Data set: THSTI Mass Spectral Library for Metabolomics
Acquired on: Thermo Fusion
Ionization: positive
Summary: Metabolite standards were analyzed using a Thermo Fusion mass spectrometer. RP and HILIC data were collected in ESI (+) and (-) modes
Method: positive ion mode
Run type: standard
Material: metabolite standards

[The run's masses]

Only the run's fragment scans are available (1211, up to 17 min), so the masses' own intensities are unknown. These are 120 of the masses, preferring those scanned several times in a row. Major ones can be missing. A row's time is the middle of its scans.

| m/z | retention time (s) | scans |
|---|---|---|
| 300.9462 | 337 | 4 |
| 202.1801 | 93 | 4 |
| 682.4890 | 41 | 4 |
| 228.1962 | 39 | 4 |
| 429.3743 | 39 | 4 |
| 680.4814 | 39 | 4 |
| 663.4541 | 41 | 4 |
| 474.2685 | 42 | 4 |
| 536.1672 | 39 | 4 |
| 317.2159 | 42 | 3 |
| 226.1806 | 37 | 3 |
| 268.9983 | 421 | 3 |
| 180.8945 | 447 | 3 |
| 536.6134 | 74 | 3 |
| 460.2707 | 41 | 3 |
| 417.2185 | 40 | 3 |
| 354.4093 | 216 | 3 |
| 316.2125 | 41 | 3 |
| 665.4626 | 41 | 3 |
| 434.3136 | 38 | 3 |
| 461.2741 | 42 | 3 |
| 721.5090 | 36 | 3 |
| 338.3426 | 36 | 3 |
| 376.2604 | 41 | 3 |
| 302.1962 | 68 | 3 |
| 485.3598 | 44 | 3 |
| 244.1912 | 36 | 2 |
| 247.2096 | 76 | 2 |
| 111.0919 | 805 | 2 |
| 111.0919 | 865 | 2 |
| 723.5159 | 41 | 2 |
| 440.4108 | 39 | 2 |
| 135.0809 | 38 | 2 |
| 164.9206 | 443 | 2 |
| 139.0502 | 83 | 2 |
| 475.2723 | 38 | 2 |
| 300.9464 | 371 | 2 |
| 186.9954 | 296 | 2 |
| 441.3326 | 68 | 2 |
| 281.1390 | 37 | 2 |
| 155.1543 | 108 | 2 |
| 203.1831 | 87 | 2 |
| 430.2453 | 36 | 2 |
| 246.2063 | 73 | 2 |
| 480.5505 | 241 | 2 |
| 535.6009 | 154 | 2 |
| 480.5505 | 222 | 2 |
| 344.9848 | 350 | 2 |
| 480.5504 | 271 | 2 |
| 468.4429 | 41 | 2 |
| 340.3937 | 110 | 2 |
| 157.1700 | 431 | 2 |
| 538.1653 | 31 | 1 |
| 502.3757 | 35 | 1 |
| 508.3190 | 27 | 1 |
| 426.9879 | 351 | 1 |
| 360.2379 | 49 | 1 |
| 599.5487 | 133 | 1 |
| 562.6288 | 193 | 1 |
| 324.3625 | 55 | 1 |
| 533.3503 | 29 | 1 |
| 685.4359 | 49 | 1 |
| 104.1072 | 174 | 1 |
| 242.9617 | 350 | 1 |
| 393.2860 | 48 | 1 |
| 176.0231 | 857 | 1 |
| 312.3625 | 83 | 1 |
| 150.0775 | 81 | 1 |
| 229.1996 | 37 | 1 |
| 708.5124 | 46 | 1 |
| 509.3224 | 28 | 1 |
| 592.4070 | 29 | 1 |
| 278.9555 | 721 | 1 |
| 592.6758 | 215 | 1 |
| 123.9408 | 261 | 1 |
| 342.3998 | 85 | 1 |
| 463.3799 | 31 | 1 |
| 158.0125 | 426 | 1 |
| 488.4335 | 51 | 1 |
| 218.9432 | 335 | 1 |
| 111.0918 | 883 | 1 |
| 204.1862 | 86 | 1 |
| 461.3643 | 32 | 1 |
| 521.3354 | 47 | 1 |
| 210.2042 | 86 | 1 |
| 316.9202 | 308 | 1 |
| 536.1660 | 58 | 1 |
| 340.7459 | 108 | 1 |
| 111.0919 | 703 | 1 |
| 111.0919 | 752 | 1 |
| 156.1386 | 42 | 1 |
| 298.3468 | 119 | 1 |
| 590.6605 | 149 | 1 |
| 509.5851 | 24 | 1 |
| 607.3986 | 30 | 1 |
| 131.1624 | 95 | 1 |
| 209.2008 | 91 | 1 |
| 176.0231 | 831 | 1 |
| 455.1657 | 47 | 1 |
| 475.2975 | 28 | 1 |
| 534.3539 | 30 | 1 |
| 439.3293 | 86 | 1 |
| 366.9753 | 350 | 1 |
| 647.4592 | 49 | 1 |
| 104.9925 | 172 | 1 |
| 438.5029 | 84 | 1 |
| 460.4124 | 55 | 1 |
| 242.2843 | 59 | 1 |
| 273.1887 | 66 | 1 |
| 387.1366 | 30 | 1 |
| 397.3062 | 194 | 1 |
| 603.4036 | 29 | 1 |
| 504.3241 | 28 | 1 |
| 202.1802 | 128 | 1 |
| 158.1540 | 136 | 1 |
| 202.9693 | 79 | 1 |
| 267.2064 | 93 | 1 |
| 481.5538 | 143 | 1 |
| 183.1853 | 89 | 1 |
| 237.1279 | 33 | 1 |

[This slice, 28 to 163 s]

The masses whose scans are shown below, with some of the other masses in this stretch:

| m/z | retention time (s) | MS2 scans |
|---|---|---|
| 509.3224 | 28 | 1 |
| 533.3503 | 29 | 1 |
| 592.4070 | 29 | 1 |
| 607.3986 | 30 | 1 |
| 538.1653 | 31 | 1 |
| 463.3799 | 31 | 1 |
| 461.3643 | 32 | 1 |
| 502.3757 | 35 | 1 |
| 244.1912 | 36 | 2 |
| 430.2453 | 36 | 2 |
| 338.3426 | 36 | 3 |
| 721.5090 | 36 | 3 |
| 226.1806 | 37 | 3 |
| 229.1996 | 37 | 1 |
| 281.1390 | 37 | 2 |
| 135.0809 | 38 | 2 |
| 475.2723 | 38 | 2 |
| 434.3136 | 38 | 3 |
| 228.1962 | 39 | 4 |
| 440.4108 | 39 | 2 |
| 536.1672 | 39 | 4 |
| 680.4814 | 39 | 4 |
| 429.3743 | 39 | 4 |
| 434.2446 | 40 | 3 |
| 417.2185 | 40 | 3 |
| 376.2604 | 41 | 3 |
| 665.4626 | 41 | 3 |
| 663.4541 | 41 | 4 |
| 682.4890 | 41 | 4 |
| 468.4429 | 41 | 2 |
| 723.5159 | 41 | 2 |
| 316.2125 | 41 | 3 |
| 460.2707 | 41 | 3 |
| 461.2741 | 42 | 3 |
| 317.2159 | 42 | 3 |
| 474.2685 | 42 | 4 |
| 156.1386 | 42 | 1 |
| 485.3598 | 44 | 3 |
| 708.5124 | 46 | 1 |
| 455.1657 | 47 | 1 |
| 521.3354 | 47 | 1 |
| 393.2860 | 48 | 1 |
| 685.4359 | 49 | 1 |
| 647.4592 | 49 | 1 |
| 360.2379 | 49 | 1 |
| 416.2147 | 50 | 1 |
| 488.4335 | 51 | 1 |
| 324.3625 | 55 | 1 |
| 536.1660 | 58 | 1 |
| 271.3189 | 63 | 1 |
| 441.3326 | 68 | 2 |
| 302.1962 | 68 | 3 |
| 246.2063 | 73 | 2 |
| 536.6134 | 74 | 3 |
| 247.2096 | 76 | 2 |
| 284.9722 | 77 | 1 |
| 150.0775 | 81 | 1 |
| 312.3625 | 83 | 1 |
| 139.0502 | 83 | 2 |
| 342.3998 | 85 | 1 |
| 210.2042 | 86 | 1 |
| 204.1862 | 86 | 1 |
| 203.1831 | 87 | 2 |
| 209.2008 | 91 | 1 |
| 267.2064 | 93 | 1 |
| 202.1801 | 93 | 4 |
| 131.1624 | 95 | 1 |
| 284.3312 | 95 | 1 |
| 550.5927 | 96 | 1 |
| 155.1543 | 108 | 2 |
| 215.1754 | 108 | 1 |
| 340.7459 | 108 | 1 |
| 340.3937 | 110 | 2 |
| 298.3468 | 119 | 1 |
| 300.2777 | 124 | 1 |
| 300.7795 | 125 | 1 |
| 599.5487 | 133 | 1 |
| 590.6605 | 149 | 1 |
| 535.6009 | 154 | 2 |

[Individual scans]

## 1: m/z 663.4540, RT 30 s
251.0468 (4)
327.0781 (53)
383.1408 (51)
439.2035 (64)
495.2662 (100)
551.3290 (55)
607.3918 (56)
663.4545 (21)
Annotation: Likely Tris(2,4-di-tert-butylphenyl)phosphate, CC(C)(C)c1ccc(OP(=O)(Oc2ccc(C(C)(C)C)cc2C(C)(C)C)Oc2ccc(C(C)(C)C)cc2C(C)(C)C)c(C(C)(C)C)c1 (C42H63O4P, [M+H]+). Estimated probability 0.76.
Annotated peaks: 663.4545 C42H64O4P+ (precursor); 607.3918 C38H56O4P+; 551.3290 C34H48O4P+; 495.2662 C30H40O4P+; 439.2035 C26H32O4P+; 383.1408 C22H24O4P+; 327.0781 C18H16O4P+
Chance of each structure for C42H63O4P [M+H]+: Tris(2,4-di-tert-butylphenyl)phosphate, CC(C)(C)c1ccc(OP(=O)(Oc2ccc(C(C)(C)C)cc2C(C)(C)C)Oc2ccc(C(C)(C)C)cc2C(C)(C)C)c(C(C)(C)C)c1 0.76; tris(3,5-ditert-butylphenyl) phosphate, CC(C)(C)c1cc(OP(=O)(Oc2cc(C(C)(C)C)cc(C(C)(C)C)c2)Oc2cc(C(C)(C)C)cc(C(C)(C)C)c2)cc(C(C)(C)C)c1 0.04; other 0.20

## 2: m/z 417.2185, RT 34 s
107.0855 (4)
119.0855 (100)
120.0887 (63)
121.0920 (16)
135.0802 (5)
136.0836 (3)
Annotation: Low-mass fragments fit 135.0802 C9H11O+, 119.0855 C9H11+.

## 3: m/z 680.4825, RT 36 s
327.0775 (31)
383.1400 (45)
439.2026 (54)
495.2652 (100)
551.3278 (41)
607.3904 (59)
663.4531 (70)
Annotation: Appears at about the same time as scan 1, and together they fit one molecule, C42H63O4P, as [M+H]+ there and [M+NH4]+ here. Likely Tris(2,4-di-tert-butylphenyl)phosphate, CC(C)(C)c1ccc(OP(=O)(Oc2ccc(C(C)(C)C)cc2C(C)(C)C)Oc2ccc(C(C)(C)C)cc2C(C)(C)C)c(C(C)(C)C)c1 (C42H63O4P, [M+NH4]+). Estimated probability 0.84.
Annotated peaks: 663.4531 C42H64O4P+; 607.3904 C38H56O4P+; 551.3278 C34H48O4P+; 495.2652 C30H40O4P+; 439.2026 C26H32O4P+; 383.1400 C22H24O4P+; 327.0775 C18H16O4P+
Chance of each structure for C42H63O4P [M+NH4]+: Tris(2,4-di-tert-butylphenyl)phosphate, CC(C)(C)c1ccc(OP(=O)(Oc2ccc(C(C)(C)C)cc2C(C)(C)C)Oc2ccc(C(C)(C)C)cc2C(C)(C)C)c(C(C)(C)C)c1 0.84; other 0.16

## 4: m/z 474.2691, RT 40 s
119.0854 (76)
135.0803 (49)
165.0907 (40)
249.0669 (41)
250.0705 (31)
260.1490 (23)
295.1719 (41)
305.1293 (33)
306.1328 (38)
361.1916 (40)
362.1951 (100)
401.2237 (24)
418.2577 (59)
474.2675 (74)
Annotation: Low-mass fragments fit 135.0803 C9H11O+, 119.0854 C9H11+.

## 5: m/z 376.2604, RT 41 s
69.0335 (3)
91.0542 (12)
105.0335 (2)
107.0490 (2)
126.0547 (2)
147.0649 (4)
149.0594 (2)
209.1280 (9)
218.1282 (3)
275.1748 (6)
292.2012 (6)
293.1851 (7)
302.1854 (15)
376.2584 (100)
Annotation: Best ion formula, uncertain: C21H34N3O3+. Estimated probability 0.83.
Annotated peaks: 376.2584 C21H34N3O3+ (precursor); 292.2012 C16H26N3O2+; 275.1748 C16H23N2O2+; 218.1282 C12H16N3O+; 209.1280 C11H17N2O2+; 149.0594 C9H9O2+; 126.0547 C6H8NO2+; 107.0490 C7H7O+; 105.0335 C7H5O+; 91.0542 C7H7+; 69.0335 C4H5O+

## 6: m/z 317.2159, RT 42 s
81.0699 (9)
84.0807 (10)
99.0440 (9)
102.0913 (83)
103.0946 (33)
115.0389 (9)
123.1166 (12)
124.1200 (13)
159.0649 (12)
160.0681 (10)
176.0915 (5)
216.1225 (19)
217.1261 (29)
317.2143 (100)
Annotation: C16H30NO5+; most likely C16H29NO5 as [M+H]+. No structure assigned. The selected precursor is its M+1 isotope peak. Estimated probability 0.79.

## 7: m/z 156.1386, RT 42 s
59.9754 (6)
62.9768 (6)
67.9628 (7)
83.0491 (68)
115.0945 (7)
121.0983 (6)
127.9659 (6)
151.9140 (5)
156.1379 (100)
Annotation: Best ion formula, uncertain: C9H18NO+. Estimated probability 0.88.
Annotated peaks: 156.1379 C9H18NO+ (precursor); 83.0491 C5H7O+

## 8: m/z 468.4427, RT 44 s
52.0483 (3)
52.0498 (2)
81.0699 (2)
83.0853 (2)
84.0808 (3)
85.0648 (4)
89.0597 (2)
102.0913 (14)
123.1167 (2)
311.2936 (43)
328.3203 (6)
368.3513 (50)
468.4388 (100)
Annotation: [M+H]+ of C29H57NO3; a weak lead is CCCCCCCCCCCCCCCCCC(=O)OCCN1C(C)(C)CC(O)CC1(C)C or something close to it. Estimated probability 0.70.
Annotated peaks: 468.4388 C29H58NO3+ (precursor); 368.3513 C23H46NO2+; 328.3203 C20H42NO2+; 311.2936 C20H39O2+; 123.1167 C9H15+; 102.0913 C5H12NO+; 85.0648 C5H9O+; 84.0808 C5H10N+; 81.0699 C6H9+

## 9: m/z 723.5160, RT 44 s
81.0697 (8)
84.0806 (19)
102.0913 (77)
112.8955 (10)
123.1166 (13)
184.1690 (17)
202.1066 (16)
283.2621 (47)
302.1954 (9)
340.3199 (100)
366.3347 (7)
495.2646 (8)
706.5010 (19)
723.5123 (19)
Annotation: Low-mass fragments fit 123.1166 C9H15+, 102.0913 C5H12NO+, 84.0806 C5H10N+, 81.0697 C6H9+.

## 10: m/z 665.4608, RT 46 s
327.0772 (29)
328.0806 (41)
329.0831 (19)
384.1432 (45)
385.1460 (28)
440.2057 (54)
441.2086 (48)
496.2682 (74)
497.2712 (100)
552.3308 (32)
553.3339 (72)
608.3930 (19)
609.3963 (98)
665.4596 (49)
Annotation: Best ion formula, uncertain: C42H64O4P+. The selected precursor is its M+2 isotope peak.

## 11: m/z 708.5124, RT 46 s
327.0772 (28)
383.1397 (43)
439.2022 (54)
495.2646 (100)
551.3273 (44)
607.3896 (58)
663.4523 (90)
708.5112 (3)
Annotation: Formula candidates: C44H71NO4P+ 0.12.

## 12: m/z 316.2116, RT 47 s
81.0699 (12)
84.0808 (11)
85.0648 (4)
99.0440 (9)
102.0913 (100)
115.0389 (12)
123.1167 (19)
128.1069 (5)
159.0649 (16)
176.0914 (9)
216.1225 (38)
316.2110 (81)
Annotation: Tentatively COC(=O)CCC(=O)OCCN1C(C)(C)CC(O)CC1(C)C (C16H29NO5, [M+H]+). Estimated probability 0.61.
Annotated peaks: 316.2110 C16H30NO5+ (precursor); 216.1225 C10H18NO4+; 176.0914 C7H14NO4+; 159.0649 C7H11O4+; 128.1069 C7H14NO+; 123.1167 C9H15+; 115.0389 C5H7O3+; 102.0913 C5H12NO+; 99.0440 C5H7O2+; 85.0648 C5H9O+; 84.0808 C5H10N+; 81.0699 C6H9+
Chance of each structure for C16H29NO5 [M+H]+: COC(=O)CCC(=O)OCCN1C(C)(C)CC(O)CC1(C)C 0.61; C=C(CC(=O)OC)OOCCN1C(C)(C)CC(O)CC1(C)C 0.07; COC(=O)CCC(=O)OCCN1C(C)(C)CCC(O)C1(C)C 0.05; other 0.27

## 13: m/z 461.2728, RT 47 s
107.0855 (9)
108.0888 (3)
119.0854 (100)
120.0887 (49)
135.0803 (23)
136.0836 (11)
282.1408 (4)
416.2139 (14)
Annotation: Best ion formula, uncertain: C26H38NO6+. The selected precursor is its M+1 isotope peak. Estimated probability 0.79.

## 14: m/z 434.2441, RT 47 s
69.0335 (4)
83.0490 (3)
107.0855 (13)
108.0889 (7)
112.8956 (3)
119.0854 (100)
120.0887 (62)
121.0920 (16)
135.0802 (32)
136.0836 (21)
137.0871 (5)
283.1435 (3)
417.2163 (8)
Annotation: Low-mass fragments fit 135.0802 C9H11O+, 119.0854 C9H11+, 107.0855 C8H11+.

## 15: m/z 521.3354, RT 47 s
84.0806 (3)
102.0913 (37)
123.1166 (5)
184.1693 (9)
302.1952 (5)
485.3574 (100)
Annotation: Low-mass fragments fit 123.1166 C9H15+, 102.0913 C5H12NO+.

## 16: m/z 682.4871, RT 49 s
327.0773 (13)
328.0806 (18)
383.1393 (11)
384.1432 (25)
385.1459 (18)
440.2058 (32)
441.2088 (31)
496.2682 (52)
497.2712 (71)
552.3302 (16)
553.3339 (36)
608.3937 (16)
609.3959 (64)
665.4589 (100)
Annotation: Best ion formula, uncertain: C42H67NO4P+. The selected precursor is its M+2 isotope peak.

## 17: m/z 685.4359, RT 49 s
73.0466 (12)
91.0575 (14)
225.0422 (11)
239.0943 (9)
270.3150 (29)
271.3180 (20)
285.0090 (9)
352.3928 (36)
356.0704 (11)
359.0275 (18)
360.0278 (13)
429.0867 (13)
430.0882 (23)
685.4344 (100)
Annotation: Reads as siloxane background ion. A better scan would help confirm this. Estimated probability 0.93.

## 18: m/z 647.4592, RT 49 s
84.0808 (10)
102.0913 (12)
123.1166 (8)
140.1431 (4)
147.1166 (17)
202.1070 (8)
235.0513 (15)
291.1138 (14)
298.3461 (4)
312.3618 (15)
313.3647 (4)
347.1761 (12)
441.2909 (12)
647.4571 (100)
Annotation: Low-mass fragments fit 147.1166 C11H15+, 140.1431 C9H18N+, 123.1166 C9H15+, 102.0913 C5H12NO+, 84.0808 C5H10N+.

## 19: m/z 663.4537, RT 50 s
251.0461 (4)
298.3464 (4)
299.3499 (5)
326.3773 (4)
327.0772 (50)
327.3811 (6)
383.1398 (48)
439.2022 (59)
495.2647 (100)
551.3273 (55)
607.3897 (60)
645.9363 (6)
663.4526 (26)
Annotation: Likely Tris(2,4-di-tert-butylphenyl)phosphate, CC(C)(C)c1ccc(OP(=O)(Oc2ccc(C(C)(C)C)cc2C(C)(C)C)Oc2ccc(C(C)(C)C)cc2C(C)(C)C)c(C(C)(C)C)c1 (C42H63O4P, [M+H]+). Estimated probability 0.75.
Annotated peaks: 663.4526 C42H64O4P+ (precursor); 607.3897 C38H56O4P+; 551.3273 C34H48O4P+; 495.2647 C30H40O4P+; 439.2022 C26H32O4P+; 383.1398 C22H24O4P+; 327.0772 C18H16O4P+
Chance of each structure for C42H63O4P [M+H]+: Tris(2,4-di-tert-butylphenyl)phosphate, CC(C)(C)c1ccc(OP(=O)(Oc2ccc(C(C)(C)C)cc2C(C)(C)C)Oc2ccc(C(C)(C)C)cc2C(C)(C)C)c(C(C)(C)C)c1 0.75; tris(3,5-ditert-butylphenyl) phosphate, CC(C)(C)c1cc(OP(=O)(Oc2cc(C(C)(C)C)cc(C(C)(C)C)c2)Oc2cc(C(C)(C)C)cc(C(C)(C)C)c2)cc(C(C)(C)C)c1 0.04; other 0.21

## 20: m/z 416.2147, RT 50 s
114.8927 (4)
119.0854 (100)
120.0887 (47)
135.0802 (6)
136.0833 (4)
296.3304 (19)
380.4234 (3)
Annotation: Low-mass fragments fit 135.0802 C9H11O+, 119.0854 C9H11+.

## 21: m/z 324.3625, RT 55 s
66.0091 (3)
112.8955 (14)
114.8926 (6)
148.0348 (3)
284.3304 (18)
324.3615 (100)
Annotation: The ion is C22H46N+.

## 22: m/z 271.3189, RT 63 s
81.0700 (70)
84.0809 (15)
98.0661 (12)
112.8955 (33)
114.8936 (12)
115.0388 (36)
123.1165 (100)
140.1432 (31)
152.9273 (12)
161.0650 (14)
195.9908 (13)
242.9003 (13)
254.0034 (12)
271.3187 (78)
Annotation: The ion is C18H40N+. The selected precursor is its M+1 isotope peak.

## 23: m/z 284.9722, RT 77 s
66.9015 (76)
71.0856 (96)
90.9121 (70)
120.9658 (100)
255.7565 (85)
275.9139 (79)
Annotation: Reads as inorganic or metal-containing ion. Estimated probability 0.65.

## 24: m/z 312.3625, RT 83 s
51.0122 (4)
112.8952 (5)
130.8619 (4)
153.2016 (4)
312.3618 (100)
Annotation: Best ion formula, uncertain: C21H46N+.

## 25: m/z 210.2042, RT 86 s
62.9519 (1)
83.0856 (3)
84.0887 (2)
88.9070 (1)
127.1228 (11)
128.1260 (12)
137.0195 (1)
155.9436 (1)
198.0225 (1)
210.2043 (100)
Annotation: Best ion formula, uncertain: C13H25N2+. The selected precursor is its M+1 isotope peak.

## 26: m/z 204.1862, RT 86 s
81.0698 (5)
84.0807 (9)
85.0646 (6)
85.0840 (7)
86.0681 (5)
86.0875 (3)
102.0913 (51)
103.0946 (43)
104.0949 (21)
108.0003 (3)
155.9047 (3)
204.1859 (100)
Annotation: No confident match or formula.

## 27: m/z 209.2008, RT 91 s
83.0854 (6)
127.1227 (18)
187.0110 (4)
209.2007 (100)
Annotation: Best ion formula, uncertain: C13H25N2+. Estimated probability 0.79.
Annotated peaks: 209.2007 C13H25N2+ (precursor); 127.1227 C7H15N2+; 83.0854 C6H11+

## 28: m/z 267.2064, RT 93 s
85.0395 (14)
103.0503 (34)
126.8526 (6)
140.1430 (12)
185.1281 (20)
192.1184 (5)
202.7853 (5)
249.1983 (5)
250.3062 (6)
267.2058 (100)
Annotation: Formula candidates: C15H27N2O2+ 0.91. The first would be C15H26N2O2 as [M+H]+. If C15H27N2O2+: peaks explained: 185.1281 C9H17N2O2+, 140.1430 C9H18N+, 103.0503 C3H7N2O2+, 85.0395 C3H5N2O+.

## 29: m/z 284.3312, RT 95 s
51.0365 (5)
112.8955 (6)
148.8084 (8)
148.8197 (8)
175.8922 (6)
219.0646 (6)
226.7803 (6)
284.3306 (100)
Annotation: Best ion formula, uncertain: C19H42N+.

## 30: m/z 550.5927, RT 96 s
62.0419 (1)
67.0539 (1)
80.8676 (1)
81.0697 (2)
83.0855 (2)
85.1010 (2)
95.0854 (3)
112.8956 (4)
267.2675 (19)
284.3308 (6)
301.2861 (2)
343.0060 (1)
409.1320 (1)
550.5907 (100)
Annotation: Best ion formula, uncertain: C37H76NO+. Estimated probability 0.81.
Annotated peaks: 550.5907 C37H76NO+ (precursor); 284.3308 C19H42N+; 267.2675 C18H35O+; 95.0854 C7H11+; 85.1010 C6H13+; 83.0855 C6H11+; 81.0697 C6H9+; 67.0539 C5H7+
Chance of each structure for C37H75NO [M+H]+: heptatriacontanamide, CCCCCCCCCCCCCCCCCCCCCCCCCCCCCCCCCCCCC(N)=O 0.12; other 0.88

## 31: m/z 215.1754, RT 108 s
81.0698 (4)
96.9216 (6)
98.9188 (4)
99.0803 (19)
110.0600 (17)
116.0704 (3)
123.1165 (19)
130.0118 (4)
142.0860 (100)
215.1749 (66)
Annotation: Tentatively methyl N-(2,2,6,6-tetramethylpiperidin-4-yl)carbamate, COC(=O)NC1CC(C)(C)NC(C)(C)C1 (C11H22N2O2, [M+H]+). Estimated probability 0.56.
Annotated peaks: 215.1749 C11H23N2O2+ (precursor); 142.0860 C7H12NO2+; 123.1165 C9H15+; 110.0600 C6H8NO+; 99.0803 C6H11O+; 81.0698 C6H9+
Chance of each structure for C11H22N2O2 [M+H]+: methyl N-(2,2,6,6-tetramethylpiperidin-4-yl)carbamate, COC(=O)NC1CC(C)(C)NC(C)(C)C1 0.56; other 0.44

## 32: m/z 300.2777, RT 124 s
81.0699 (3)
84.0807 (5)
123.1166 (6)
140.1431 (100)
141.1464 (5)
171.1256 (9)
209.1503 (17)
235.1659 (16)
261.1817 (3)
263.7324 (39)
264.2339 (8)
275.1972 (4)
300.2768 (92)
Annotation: Low-mass fragments fit 84.0807 C5H10N+.

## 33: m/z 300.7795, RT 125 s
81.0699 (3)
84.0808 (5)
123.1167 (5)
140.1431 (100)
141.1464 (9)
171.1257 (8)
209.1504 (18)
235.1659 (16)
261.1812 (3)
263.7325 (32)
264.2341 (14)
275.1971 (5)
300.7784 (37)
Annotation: No confident match or formula.

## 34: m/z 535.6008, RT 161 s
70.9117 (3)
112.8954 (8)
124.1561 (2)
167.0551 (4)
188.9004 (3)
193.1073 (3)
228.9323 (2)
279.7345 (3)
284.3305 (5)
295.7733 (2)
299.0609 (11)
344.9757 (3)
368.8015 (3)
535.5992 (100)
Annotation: Reads as siloxane background ion. A better scan would help confirm this. Estimated probability 0.93.

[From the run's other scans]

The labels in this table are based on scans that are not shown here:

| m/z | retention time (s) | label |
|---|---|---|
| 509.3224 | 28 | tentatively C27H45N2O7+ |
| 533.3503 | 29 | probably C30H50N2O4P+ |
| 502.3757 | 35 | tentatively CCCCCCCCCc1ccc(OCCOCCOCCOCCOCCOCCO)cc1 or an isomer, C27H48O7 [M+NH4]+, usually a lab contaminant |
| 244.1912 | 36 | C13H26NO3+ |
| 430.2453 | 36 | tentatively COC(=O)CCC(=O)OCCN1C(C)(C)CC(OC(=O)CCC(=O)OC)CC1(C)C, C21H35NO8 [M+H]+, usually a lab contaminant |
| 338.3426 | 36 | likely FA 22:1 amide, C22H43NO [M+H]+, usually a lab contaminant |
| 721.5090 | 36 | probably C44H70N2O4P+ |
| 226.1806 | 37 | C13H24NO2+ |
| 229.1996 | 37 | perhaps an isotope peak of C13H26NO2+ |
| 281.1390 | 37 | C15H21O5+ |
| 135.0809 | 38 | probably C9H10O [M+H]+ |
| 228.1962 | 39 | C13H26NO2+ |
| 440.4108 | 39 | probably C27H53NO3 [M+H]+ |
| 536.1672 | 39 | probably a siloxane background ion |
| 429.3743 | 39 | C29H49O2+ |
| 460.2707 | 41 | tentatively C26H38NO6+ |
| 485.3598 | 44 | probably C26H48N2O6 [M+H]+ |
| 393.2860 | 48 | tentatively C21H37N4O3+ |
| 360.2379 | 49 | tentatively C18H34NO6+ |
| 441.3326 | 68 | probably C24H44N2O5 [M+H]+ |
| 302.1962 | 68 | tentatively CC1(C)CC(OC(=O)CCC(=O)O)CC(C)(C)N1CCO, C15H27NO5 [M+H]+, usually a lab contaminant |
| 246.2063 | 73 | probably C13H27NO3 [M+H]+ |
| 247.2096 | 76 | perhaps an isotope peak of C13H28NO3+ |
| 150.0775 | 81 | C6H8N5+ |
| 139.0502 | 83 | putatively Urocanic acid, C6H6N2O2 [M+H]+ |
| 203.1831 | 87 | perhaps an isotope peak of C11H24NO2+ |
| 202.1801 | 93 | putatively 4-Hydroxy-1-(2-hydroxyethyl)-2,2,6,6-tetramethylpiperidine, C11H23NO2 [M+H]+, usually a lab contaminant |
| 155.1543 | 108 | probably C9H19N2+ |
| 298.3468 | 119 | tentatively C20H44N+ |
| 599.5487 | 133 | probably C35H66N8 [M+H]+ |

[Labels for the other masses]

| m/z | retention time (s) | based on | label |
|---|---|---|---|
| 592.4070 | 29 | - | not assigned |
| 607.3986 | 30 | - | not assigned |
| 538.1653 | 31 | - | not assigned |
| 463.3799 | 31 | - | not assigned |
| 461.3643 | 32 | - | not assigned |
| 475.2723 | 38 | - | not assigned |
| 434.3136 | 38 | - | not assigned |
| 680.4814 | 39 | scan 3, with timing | probably [M+NH4]+ of the molecule that gives 663.4541 (likely Tris(2,4-di-tert-butylphenyl)phosphate), usually a lab contaminant |
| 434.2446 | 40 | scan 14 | not assigned |
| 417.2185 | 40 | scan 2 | not assigned |
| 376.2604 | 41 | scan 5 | tentatively C21H34N3O3+ |
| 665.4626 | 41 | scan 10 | perhaps an isotope peak of C42H64O4P+ |
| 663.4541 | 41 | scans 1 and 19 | likely Tris(2,4-di-tert-butylphenyl)phosphate, C42H63O4P [M+H]+, usually a lab contaminant |
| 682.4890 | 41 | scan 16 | perhaps an isotope peak of C42H67NO4P+ |
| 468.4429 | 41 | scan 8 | tentatively CCCCCCCCCCCCCCCCCC(=O)OCCN1C(C)(C)CC(O)CC1(C)C or an isomer, C29H57NO3 [M+H]+, usually a lab contaminant |
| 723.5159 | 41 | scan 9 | not assigned |
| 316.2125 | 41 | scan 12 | tentatively COC(=O)CCC(=O)OCCN1C(C)(C)CC(O)CC1(C)C, C16H29NO5 [M+H]+, usually a lab contaminant |
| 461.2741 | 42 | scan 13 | perhaps an isotope peak of C26H38NO6+ |
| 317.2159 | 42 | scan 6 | perhaps an isotope peak of C16H30NO5+ |
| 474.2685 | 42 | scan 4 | not assigned |
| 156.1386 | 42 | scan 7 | tentatively C9H18NO+ |
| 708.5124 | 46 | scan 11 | not assigned |
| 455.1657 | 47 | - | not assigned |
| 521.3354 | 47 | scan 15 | not assigned |
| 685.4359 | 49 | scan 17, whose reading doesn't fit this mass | not assigned |
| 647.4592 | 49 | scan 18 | not assigned |
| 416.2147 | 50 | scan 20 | not assigned |
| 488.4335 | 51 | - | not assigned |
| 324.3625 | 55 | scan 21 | probably C22H46N+ |
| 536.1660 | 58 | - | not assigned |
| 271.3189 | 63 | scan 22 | perhaps an isotope peak of C18H40N+ |
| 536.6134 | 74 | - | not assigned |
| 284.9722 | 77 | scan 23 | probably an inorganic or metal-containing ion |
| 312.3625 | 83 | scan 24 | tentatively C21H46N+ |
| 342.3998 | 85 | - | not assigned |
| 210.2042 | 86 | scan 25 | perhaps an isotope peak of C13H25N2+ |
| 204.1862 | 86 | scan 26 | not assigned |
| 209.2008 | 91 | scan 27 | tentatively C13H25N2+ |
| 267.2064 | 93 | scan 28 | not assigned |
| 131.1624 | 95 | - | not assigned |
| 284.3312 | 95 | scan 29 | tentatively C19H42N+ |
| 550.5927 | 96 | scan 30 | tentatively C37H76NO+ |
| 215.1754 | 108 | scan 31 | tentatively methyl N-(2,2,6,6-tetramethylpiperidin-4-yl)carbamate, C11H22N2O2 [M+H]+ |
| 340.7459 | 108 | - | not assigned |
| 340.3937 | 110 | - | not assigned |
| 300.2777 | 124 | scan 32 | not assigned |
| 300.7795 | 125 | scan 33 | not assigned |
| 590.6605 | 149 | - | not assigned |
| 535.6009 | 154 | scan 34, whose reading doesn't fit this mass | not assigned |

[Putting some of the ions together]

- At 41 s, 2 masses probably come from one molecule, likely Tris(2,4-di-tert-butylphenyl)phosphate (C42H63O4P), usually a lab contaminant: 663.4541 [M+H]+ and 680.4814 [M+NH4]+.